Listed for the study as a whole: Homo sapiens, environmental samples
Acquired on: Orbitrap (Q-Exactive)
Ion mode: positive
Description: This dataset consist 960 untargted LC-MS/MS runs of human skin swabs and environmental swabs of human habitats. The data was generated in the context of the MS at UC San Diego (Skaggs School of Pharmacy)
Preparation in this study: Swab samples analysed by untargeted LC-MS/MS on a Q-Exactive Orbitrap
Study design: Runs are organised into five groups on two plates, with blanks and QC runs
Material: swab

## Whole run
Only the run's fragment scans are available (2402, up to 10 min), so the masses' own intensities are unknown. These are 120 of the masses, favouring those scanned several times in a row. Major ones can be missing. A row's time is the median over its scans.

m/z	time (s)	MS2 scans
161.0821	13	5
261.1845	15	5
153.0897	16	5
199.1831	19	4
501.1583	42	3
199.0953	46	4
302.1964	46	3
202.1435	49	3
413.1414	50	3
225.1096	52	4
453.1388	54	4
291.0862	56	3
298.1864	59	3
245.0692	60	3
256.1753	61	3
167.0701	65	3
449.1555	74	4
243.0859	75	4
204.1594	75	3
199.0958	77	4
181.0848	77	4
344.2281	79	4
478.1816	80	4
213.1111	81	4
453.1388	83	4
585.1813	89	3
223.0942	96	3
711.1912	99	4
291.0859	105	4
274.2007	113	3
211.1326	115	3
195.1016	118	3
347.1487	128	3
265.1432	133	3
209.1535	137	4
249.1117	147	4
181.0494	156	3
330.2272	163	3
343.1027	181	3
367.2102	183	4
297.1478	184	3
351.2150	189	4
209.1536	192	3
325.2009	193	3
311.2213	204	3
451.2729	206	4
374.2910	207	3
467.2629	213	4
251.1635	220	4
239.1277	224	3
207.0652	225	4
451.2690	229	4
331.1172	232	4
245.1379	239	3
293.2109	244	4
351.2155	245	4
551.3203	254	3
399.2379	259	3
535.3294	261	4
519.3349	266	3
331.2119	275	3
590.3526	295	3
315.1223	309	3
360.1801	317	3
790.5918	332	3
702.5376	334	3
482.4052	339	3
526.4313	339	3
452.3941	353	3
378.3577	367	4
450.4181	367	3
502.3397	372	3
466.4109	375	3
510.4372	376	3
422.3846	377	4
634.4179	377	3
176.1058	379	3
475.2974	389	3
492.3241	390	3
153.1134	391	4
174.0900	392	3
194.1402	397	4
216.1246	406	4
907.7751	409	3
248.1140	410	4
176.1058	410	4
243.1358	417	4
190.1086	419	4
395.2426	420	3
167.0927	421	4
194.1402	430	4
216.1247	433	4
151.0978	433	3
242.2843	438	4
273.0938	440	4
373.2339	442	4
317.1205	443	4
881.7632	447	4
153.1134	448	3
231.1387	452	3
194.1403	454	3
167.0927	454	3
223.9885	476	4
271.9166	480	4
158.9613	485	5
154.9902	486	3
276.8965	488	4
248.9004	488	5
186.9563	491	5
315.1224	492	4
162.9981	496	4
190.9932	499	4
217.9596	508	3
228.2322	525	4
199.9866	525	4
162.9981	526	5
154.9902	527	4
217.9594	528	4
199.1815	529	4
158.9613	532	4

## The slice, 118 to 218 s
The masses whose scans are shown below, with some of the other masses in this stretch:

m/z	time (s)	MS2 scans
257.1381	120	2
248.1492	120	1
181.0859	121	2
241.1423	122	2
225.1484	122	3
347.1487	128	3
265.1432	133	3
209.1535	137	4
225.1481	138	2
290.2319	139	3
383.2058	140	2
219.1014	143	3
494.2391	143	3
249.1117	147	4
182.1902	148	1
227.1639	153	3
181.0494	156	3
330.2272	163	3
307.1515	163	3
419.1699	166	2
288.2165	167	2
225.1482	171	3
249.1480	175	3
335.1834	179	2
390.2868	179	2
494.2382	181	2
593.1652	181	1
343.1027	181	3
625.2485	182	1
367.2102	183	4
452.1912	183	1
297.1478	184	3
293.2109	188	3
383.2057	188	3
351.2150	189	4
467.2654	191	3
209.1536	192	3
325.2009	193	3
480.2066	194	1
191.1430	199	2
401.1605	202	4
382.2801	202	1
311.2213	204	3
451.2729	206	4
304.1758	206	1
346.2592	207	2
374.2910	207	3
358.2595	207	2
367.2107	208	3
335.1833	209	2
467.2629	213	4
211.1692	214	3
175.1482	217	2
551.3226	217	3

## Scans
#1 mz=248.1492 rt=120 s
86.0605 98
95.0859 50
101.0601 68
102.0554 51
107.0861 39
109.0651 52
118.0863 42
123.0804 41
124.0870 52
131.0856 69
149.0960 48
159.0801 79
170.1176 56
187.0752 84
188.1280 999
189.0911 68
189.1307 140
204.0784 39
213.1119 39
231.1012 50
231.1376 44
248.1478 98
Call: Best ion formula, uncertain: C11H22NO5+. (p = 0.59).
Peak assignments:
  86.0605 = C4H8NO+
  95.0859 = C7H11+
  101.0601 = C5H9O2+
  102.0554 = C4H8NO2+
  109.0651 = C7H9O+
  118.0863 = C5H12NO2+
  131.0856 = C10H11+
  149.0960 = C10H13O+
  159.0801 = C11H11O+
  170.1176 = C9H16NO2+ (loss of C2H6O3)
  188.1280 = C9H18NO3+ (loss of C2H4O2)
  248.1478 = C11H22NO5+ precursor

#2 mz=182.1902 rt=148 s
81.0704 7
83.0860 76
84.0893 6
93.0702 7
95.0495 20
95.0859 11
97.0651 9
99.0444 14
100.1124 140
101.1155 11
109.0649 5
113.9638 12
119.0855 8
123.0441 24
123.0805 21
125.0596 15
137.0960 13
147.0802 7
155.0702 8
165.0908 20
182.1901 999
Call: Ion formula C12H24N+; adduct and structure open. (p = 0.98).
Peak assignments:
  81.0704 = C6H9+
  83.0860 = C6H11+ (loss of C6H13N)
  93.0702 = C7H9+
  95.0859 = C7H11+ (loss of C5H13N)
  100.1124 = C6H14N+ (loss of C6H10)
  182.1901 = C12H24N+ precursor

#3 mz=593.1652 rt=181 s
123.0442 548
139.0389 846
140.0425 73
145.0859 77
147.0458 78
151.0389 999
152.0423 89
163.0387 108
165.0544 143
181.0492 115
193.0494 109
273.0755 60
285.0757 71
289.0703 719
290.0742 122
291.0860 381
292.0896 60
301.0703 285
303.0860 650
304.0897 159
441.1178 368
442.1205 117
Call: Ion C31H29O12+, likely [M+H]+ of C31H28O12; structure open. (p = 0.98). Likely class: Flavonoids.
Peak assignments:
  123.0442 = C7H7O2+
  139.0389 = C7H7O3+
  145.0859 = C7H13O3+
  151.0389 = C8H7O3+
  163.0387 = C9H7O3+
  165.0544 = C9H9O3+
  181.0492 = C9H9O4+
  193.0494 = C10H9O4+
  273.0755 = C15H13O5+
  285.0757 = C16H13O5+
  289.0703 = C15H13O6+
  291.0860 = C15H15O6+
  301.0703 = C16H13O6+
  303.0860 = C16H15O6+
  441.1178 = C23H21O9+
Ranked candidates for C31H28O12 [M+H]+:
  8,8'-Methylenebiscatechin, Oc1ccc(C2Oc3c(Cc4c(O)cc(O)c5c4OC(c4ccc(O)c(O)c4)C(O)C5)c(O)cc(O)c3CC2O)cc1O, p=10%
  Oc1ccc(C2Oc3cc(O)c(Cc4c(O)cc(O)c5c4OC(c4ccc(O)c(O)c4)C(O)C5)c(O)c3CC2O)cc1O, p=9%
  Oc1ccc(C2Oc3cc(O)c(Cc4c(O)cc5c(c4O)CC(O)C(c4ccc(O)c(O)c4)O5)c(O)c3CC2O)cc1O, p=8%
  something else, p=73%

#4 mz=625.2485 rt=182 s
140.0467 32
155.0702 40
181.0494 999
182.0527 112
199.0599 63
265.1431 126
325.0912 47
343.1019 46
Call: Tentatively COc1cc(C(=O)OCC2OC(OC3CC4(C)COC(C)(C3)C4(O)C=CC(C)=CC(=O)O)C(O)C(O)C2O)cc(OC)c1O or a related isomer (C30H40O14, [M+H]+). (p = 0.64). Likely class: Tannins.
Peak assignments:
  181.0494 = C9H9O4+
  199.0599 = C9H11O5+
  265.1431 = C15H21O4+
  325.0912 = C15H17O8+
  343.1019 = C15H19O9+

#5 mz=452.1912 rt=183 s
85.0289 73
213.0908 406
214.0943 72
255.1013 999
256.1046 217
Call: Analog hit: 3-[4-methoxy-2-[(2S,3R,4S,5S,6R)-3,4,5-trihydroxy-6-(hydroxymethyl)oxan-2-yl]oxyphenyl]propanoic acid | COc1ccc(CCC(=O)O)c(OC2OC(CO)C(O)C(O)C2O)c1 | [M+NH4]+ | delta +76.0313 | +C6H4. Likely C22H26O9, observed as [M+NH4]+. The scaffold is a hypothesis.
Peak assignments:
  85.0289 = C4H5O2+
  213.0908 = C14H13O2+
  255.1013 = C16H15O3+

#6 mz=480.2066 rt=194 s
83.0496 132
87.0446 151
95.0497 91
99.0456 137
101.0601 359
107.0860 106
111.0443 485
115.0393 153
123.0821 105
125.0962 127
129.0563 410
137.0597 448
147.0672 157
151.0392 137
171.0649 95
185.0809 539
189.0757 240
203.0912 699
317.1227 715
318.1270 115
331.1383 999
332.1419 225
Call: Ion C20H34NO12+, likely [M+NH4]+ of C20H30O12; structure open. (p = 0.97). Likely class: Glycerolipids.
Peak assignments:
  83.0496 = C5H7O+
  87.0446 = C4H7O2+
  95.0497 = C6H7O+
  101.0601 = C5H9O2+
  107.0860 = C8H11+
  111.0443 = C6H7O2+
  115.0393 = C5H7O3+
  137.0597 = C8H9O2+
  151.0392 = C8H7O3+
  171.0649 = C8H11O4+
  185.0809 = C9H13O4+
  189.0757 = C8H13O5+
  203.0912 = C9H15O5+
  317.1227 = C14H21O8+
  331.1383 = C15H23O8+

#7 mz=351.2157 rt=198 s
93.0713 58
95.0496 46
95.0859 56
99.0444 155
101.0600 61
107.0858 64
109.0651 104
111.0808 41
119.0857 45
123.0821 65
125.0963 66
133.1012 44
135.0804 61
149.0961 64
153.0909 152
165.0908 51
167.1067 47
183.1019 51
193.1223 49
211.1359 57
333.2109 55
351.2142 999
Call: Ranked ion formulas (unconfirmed): C20H31O5+, score 0.24. Fragments with one fitting formula: 149.0961 C10H13O+, 133.1012 C10H13+, 119.0857 C9H11+, 111.0808 C7H11O+, 109.0651 C7H9O+, 107.0858 C8H11+, 101.0600 C5H9O2+, 99.0444 C5H7O2+, 95.0859 C7H11+, 95.0496 C6H7O+.

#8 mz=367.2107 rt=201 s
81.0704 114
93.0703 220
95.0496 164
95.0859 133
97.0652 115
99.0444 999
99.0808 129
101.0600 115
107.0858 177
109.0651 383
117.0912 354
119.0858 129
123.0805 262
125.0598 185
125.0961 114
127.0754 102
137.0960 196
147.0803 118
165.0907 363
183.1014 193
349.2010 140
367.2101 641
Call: Ion formula C20H31O6+; adduct and structure open. This scan alone may not settle the call. (p = 0.91).
Peak assignments:
  81.0704 = C6H9+
  93.0703 = C7H9+
  95.0496 = C6H7O+
  95.0859 = C7H11+
  97.0652 = C6H9O+
  99.0444 = C5H7O2+
  99.0808 = C6H11O+
  101.0600 = C5H9O2+
  107.0858 = C8H11+
  109.0651 = C7H9O+
  117.0912 = C6H13O2+
  119.0858 = C9H11+
  125.0598 = C7H9O2+
  127.0754 = C7H11O2+
  137.0960 = C9H13O+
  147.0803 = C10H11O+
  165.0907 = C10H13O2+
  183.1014 = C10H15O3+
  349.2010 = C20H29O5+ (loss of H2O)
  367.2101 = C20H31O6+ precursor

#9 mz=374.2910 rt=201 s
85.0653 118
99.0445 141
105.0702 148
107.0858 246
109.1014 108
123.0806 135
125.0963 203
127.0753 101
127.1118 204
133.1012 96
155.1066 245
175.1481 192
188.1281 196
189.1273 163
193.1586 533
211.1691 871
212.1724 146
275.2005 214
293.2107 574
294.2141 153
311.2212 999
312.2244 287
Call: Best ion formula, uncertain: C20H40NO5+. This scan alone may not settle the call. (p = 0.63).
Peak assignments:
  85.0653 = C5H9O+
  99.0445 = C5H7O2+
  105.0702 = C8H9+
  107.0858 = C8H11+
  109.1014 = C8H13+
  127.0753 = C7H11O2+
  127.1118 = C8H15O+
  133.1012 = C10H13+
  155.1066 = C9H15O2+
  175.1481 = C13H19+
  188.1281 = C9H18NO3+
  189.1273 = C13H17O+
  193.1586 = C13H21O+
  211.1691 = C13H23O2+
  275.2005 = C18H27O2+
  293.2107 = C18H29O3+
  311.2212 = C18H31O4+

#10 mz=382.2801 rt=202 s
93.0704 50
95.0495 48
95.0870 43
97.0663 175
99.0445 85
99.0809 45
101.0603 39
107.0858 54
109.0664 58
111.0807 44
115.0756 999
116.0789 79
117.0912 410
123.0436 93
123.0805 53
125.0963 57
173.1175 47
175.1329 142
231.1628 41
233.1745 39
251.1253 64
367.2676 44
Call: Ion C18H40NO7+, likely [M+NH4]+ of C18H36O7; structure open. (p = 0.95).
Peak assignments:
  93.0704 = C7H9+
  95.0495 = C6H7O+
  99.0445 = C5H7O2+
  99.0809 = C6H11O+
  107.0858 = C8H11+
  111.0807 = C7H11O+
  115.0756 = C6H11O2+
  117.0912 = C6H13O2+
  123.0436 = C7H7O2+
  173.1175 = C9H17O3+
  175.1329 = C9H19O3+

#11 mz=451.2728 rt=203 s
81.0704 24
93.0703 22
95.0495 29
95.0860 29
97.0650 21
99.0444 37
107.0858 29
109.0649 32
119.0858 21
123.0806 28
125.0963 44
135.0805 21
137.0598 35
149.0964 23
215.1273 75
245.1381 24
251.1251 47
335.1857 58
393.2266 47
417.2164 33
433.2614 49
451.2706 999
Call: Fragments with one fitting formula: 149.0964 C10H13O+, 137.0598 C8H9O2+, 119.0858 C9H11+, 109.0649 C7H9O+, 107.0858 C8H11+, 99.0444 C5H7O2+, 97.0650 C6H9O+, 95.0860 C7H11+, 95.0495 C6H7O+, 93.0703 C7H9+, 81.0704 C6H9+.

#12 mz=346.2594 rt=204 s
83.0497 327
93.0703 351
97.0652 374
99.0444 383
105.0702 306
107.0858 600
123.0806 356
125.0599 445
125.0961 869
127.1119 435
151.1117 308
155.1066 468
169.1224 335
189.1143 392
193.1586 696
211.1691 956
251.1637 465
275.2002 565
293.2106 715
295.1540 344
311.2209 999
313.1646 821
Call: Best ion formula, uncertain: C18H36NO5+. (p = 0.78).
Peak assignments:
  83.0497 = C5H7O+
  93.0703 = C7H9+
  97.0652 = C6H9O+
  99.0444 = C5H7O2+
  105.0702 = C8H9+
  107.0858 = C8H11+
  125.0599 = C7H9O2+
  127.1119 = C8H15O+
  151.1117 = C10H15O+
  155.1066 = C9H15O2+
  169.1224 = C10H17O2+
  189.1143 = C12H15NO+•
  211.1691 = C13H23O2+
  251.1637 = C15H23O3+
  275.2002 = C18H27O2+
  293.2106 = C18H29O3+ (loss of 2 H2O + NH3)

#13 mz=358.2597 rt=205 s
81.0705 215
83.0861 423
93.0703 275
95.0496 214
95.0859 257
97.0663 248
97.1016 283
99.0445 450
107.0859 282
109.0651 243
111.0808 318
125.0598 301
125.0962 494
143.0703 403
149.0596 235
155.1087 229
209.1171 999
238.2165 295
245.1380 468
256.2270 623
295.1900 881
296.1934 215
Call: Best ion formula, uncertain: C19H36NO5+. This scan alone may not settle the call. (p = 0.70).
Peak assignments:
  81.0705 = C6H9+
  83.0861 = C6H11+
  93.0703 = C7H9+
  95.0496 = C6H7O+
  95.0859 = C7H11+
  97.1016 = C7H13+
  99.0445 = C5H7O2+
  107.0859 = C8H11+
  109.0651 = C7H9O+
  111.0808 = C7H11O+
  125.0598 = C7H9O2+
  143.0703 = C7H11O3+
  149.0596 = C9H9O2+
  238.2165 = C15H28NO+
  245.1380 = C12H21O5+
  256.2270 = C15H30NO2+
  295.1900 = C17H27O4+

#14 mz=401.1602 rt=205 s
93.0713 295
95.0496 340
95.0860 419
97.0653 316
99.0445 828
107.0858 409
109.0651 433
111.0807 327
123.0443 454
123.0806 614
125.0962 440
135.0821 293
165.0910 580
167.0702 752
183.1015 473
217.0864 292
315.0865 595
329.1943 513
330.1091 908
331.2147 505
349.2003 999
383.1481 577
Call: Best ion formula, uncertain: C22H25O7+. (p = 0.57).
Peak assignments:
  95.0496 = C6H7O+
  95.0860 = C7H11+
  97.0653 = C6H9O+
  99.0445 = C5H7O2+
  107.0858 = C8H11+
  109.0651 = C7H9O+
  111.0807 = C7H11O+
  123.0443 = C7H7O2+
  165.0910 = C10H13O2+
  167.0702 = C9H11O3+
  183.1015 = C10H15O3+
  217.0864 = C13H13O3+
  315.0865 = C17H15O6+ (loss of C5H10O)
  330.1091 = C18H18O6+•
  383.1481 = C22H23O6+ (loss of H2O)

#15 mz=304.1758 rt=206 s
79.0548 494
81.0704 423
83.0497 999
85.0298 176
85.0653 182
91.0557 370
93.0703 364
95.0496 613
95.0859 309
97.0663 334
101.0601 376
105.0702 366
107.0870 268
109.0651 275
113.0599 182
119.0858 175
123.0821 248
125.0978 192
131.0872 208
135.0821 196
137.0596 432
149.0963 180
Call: Fragments with one fitting formula: 113.0599 C6H9O2+, 109.0651 C7H9O+, 101.0601 C5H9O2+, 95.0859 C7H11+, 95.0496 C6H7O+, 93.0703 C7H9+, 85.0653 C5H9O+, 83.0497 C5H7O+, 81.0704 C6H9+.

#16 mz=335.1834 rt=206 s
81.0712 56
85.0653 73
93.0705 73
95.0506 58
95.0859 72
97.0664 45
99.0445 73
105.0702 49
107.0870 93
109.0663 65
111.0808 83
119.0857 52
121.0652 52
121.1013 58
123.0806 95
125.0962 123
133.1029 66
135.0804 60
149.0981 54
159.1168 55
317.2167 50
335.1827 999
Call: Ion C17H28NaO5+, likely [M+Na]+ of C17H28O5; structure open. This scan alone may not settle the call. (p = 0.75).
Peak assignments:
  85.0653 = C5H9O+
  93.0705 = C7H9+
  95.0859 = C7H11+
  99.0445 = C5H7O2+
  105.0702 = C8H9+
  111.0808 = C7H11O+
  119.0857 = C9H11+
  121.0652 = C8H9O+
  121.1013 = C9H13+
  159.1168 = C12H15+
  335.1827 = C17H28NaO5+ precursor

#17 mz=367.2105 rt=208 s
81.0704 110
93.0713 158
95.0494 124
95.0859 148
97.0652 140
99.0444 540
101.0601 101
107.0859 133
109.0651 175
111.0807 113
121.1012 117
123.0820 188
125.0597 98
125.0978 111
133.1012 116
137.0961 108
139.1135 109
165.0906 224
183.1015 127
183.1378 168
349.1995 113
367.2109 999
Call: Ion C20H31O6+, likely [M+H]+ of C20H30O6; structure open. (p = 0.81).
Peak assignments:
  81.0704 = C6H9+
  95.0494 = C6H7O+
  95.0859 = C7H11+
  97.0652 = C6H9O+
  99.0444 = C5H7O2+
  101.0601 = C5H9O2+
  107.0859 = C8H11+
  109.0651 = C7H9O+
  111.0807 = C7H11O+
  121.1012 = C9H13+
  125.0597 = C7H9O2+
  133.1012 = C10H13+
  137.0961 = C9H13O+
  165.0906 = C10H13O2+
  183.1015 = C10H15O3+
  183.1378 = C11H19O2+
  367.2109 = C20H31O6+ precursor

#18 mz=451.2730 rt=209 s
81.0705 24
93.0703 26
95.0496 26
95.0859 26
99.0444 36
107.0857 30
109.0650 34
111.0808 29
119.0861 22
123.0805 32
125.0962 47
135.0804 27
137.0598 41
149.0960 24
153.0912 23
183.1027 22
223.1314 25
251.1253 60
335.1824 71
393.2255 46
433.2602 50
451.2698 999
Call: Fragments with one fitting formula: 153.0912 C9H13O2+, 149.0960 C10H13O+, 137.0598 C8H9O2+, 119.0861 C9H11+, 111.0808 C7H11O+, 109.0650 C7H9O+, 107.0857 C8H11+, 99.0444 C5H7O2+, 95.0859 C7H11+, 95.0496 C6H7O+, 93.0703 C7H9+.

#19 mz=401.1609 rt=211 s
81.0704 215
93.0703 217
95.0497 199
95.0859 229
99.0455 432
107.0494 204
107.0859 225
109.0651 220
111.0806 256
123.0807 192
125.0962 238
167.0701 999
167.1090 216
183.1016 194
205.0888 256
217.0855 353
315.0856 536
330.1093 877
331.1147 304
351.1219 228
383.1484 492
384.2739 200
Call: Fragments with one fitting formula: 111.0806 C7H11O+, 109.0651 C7H9O+, 107.0859 C8H11+, 107.0494 C7H7O+, 95.0859 C7H11+, 95.0497 C6H7O+, 93.0703 C7H9+, 81.0704 C6H9+.

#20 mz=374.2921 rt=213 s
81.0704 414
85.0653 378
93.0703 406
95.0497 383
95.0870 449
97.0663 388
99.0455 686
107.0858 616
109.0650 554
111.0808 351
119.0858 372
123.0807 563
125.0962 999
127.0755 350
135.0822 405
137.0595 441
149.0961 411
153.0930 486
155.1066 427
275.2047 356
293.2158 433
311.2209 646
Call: Fragments with one fitting formula: 155.1066 C9H15O2+, 149.0961 C10H13O+, 127.0755 C7H11O2+, 119.0858 C9H11+, 111.0808 C7H11O+, 109.0650 C7H9O+, 107.0858 C8H11+, 95.0497 C6H7O+, 93.0703 C7H9+, 85.0653 C5H9O+, 81.0704 C6H9+.

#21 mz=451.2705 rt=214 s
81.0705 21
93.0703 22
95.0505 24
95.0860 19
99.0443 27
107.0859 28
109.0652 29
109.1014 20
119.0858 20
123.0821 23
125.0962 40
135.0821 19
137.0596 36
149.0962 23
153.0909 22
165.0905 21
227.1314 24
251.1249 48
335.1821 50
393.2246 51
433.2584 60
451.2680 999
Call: Fragments with one fitting formula: 149.0962 C10H13O+, 119.0858 C9H11+, 109.1014 C8H13+, 109.0652 C7H9O+, 107.0859 C8H11+, 99.0443 C5H7O2+, 95.0860 C7H11+, 93.0703 C7H9+.

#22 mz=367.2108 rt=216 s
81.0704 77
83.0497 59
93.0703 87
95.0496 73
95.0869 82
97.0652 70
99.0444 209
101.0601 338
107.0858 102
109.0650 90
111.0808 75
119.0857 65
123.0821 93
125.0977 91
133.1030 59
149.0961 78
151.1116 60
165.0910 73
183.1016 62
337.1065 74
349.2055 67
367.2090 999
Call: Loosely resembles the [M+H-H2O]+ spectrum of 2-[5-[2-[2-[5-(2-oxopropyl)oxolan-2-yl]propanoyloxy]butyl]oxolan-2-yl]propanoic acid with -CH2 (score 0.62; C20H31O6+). Ranked ion formulas (unconfirmed): C20H31O6+, score 0.56. If right, neutral C20H30O6, [M+H]+. Assuming C20H31O6+: fragments: 183.1016 C10H15O3+, 165.0910 C10H13O2+, 151.1116 C10H15O+, 149.0961 C10H13O+, 119.0857 C9H11+, 111.0808 C7H11O+, 109.0650 C7H9O+, 107.0858 C8H11+, 101.0601 C5H9O2+, 99.0444 C5H7O2+, 97.0652 C6H9O+, 95.0496 C6H7O+, 93.0703 C7H9+, 83.0497 C5H7O+, 81.0704 C6H9+.

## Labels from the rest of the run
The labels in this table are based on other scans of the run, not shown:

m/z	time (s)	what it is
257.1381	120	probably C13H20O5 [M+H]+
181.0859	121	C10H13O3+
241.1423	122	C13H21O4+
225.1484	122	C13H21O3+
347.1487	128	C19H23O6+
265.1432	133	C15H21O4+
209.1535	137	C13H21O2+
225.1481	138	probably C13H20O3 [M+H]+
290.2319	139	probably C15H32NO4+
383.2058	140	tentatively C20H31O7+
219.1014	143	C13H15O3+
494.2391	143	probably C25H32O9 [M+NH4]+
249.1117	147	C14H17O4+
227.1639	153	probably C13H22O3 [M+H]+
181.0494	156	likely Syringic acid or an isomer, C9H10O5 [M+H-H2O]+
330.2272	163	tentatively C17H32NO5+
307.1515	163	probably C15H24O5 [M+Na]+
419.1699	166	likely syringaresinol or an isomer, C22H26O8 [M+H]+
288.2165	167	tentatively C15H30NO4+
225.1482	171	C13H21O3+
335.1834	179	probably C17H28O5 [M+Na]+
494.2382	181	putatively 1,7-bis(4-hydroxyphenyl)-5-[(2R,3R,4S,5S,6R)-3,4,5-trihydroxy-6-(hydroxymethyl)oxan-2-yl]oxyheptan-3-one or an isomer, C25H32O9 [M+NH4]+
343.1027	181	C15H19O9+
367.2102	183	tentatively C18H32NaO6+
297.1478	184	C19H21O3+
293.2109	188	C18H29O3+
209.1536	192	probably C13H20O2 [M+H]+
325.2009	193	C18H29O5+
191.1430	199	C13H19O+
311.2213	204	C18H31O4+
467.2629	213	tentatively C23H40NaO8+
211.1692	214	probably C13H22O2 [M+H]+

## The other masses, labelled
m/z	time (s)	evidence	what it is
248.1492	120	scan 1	tentatively C11H22NO5+
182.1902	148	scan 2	C12H24N+
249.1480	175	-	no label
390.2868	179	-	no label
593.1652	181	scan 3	probably C31H28O12 [M+H]+
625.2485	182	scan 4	tentatively COc1cc(C(=O)OCC2OC(OC3CC4(C)COC(C)(C3)C4(O)C=CC(C)=CC(=O)O)C(O)C(O)C2O)cc(OC)c1O or an isomer, C30H40O14 [M+H]+
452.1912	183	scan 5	probably C22H26O9 [M+NH4]+
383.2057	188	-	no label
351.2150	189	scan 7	no label
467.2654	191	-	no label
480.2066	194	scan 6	probably C20H30O12 [M+NH4]+
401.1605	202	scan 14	tentatively C22H25O7+
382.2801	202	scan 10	probably C18H36O7 [M+NH4]+
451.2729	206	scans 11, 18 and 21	no label
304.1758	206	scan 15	no label
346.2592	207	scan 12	tentatively C18H36NO5+
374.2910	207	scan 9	tentatively C20H40NO5+
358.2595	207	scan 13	tentatively C19H36NO5+
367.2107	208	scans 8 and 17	probably C20H30O6 [M+H]+
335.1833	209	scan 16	probably C17H28O5 [M+Na]+
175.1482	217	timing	probably [M+H-2H2O]+ of the molecule that gives 211.1692 (C13H22O2)
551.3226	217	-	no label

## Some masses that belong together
- At 214 s, 2 masses probably come from one molecule, C13H22O2: 211.1692 [M+H]+ and 175.1482 [M+H-2H2O]+.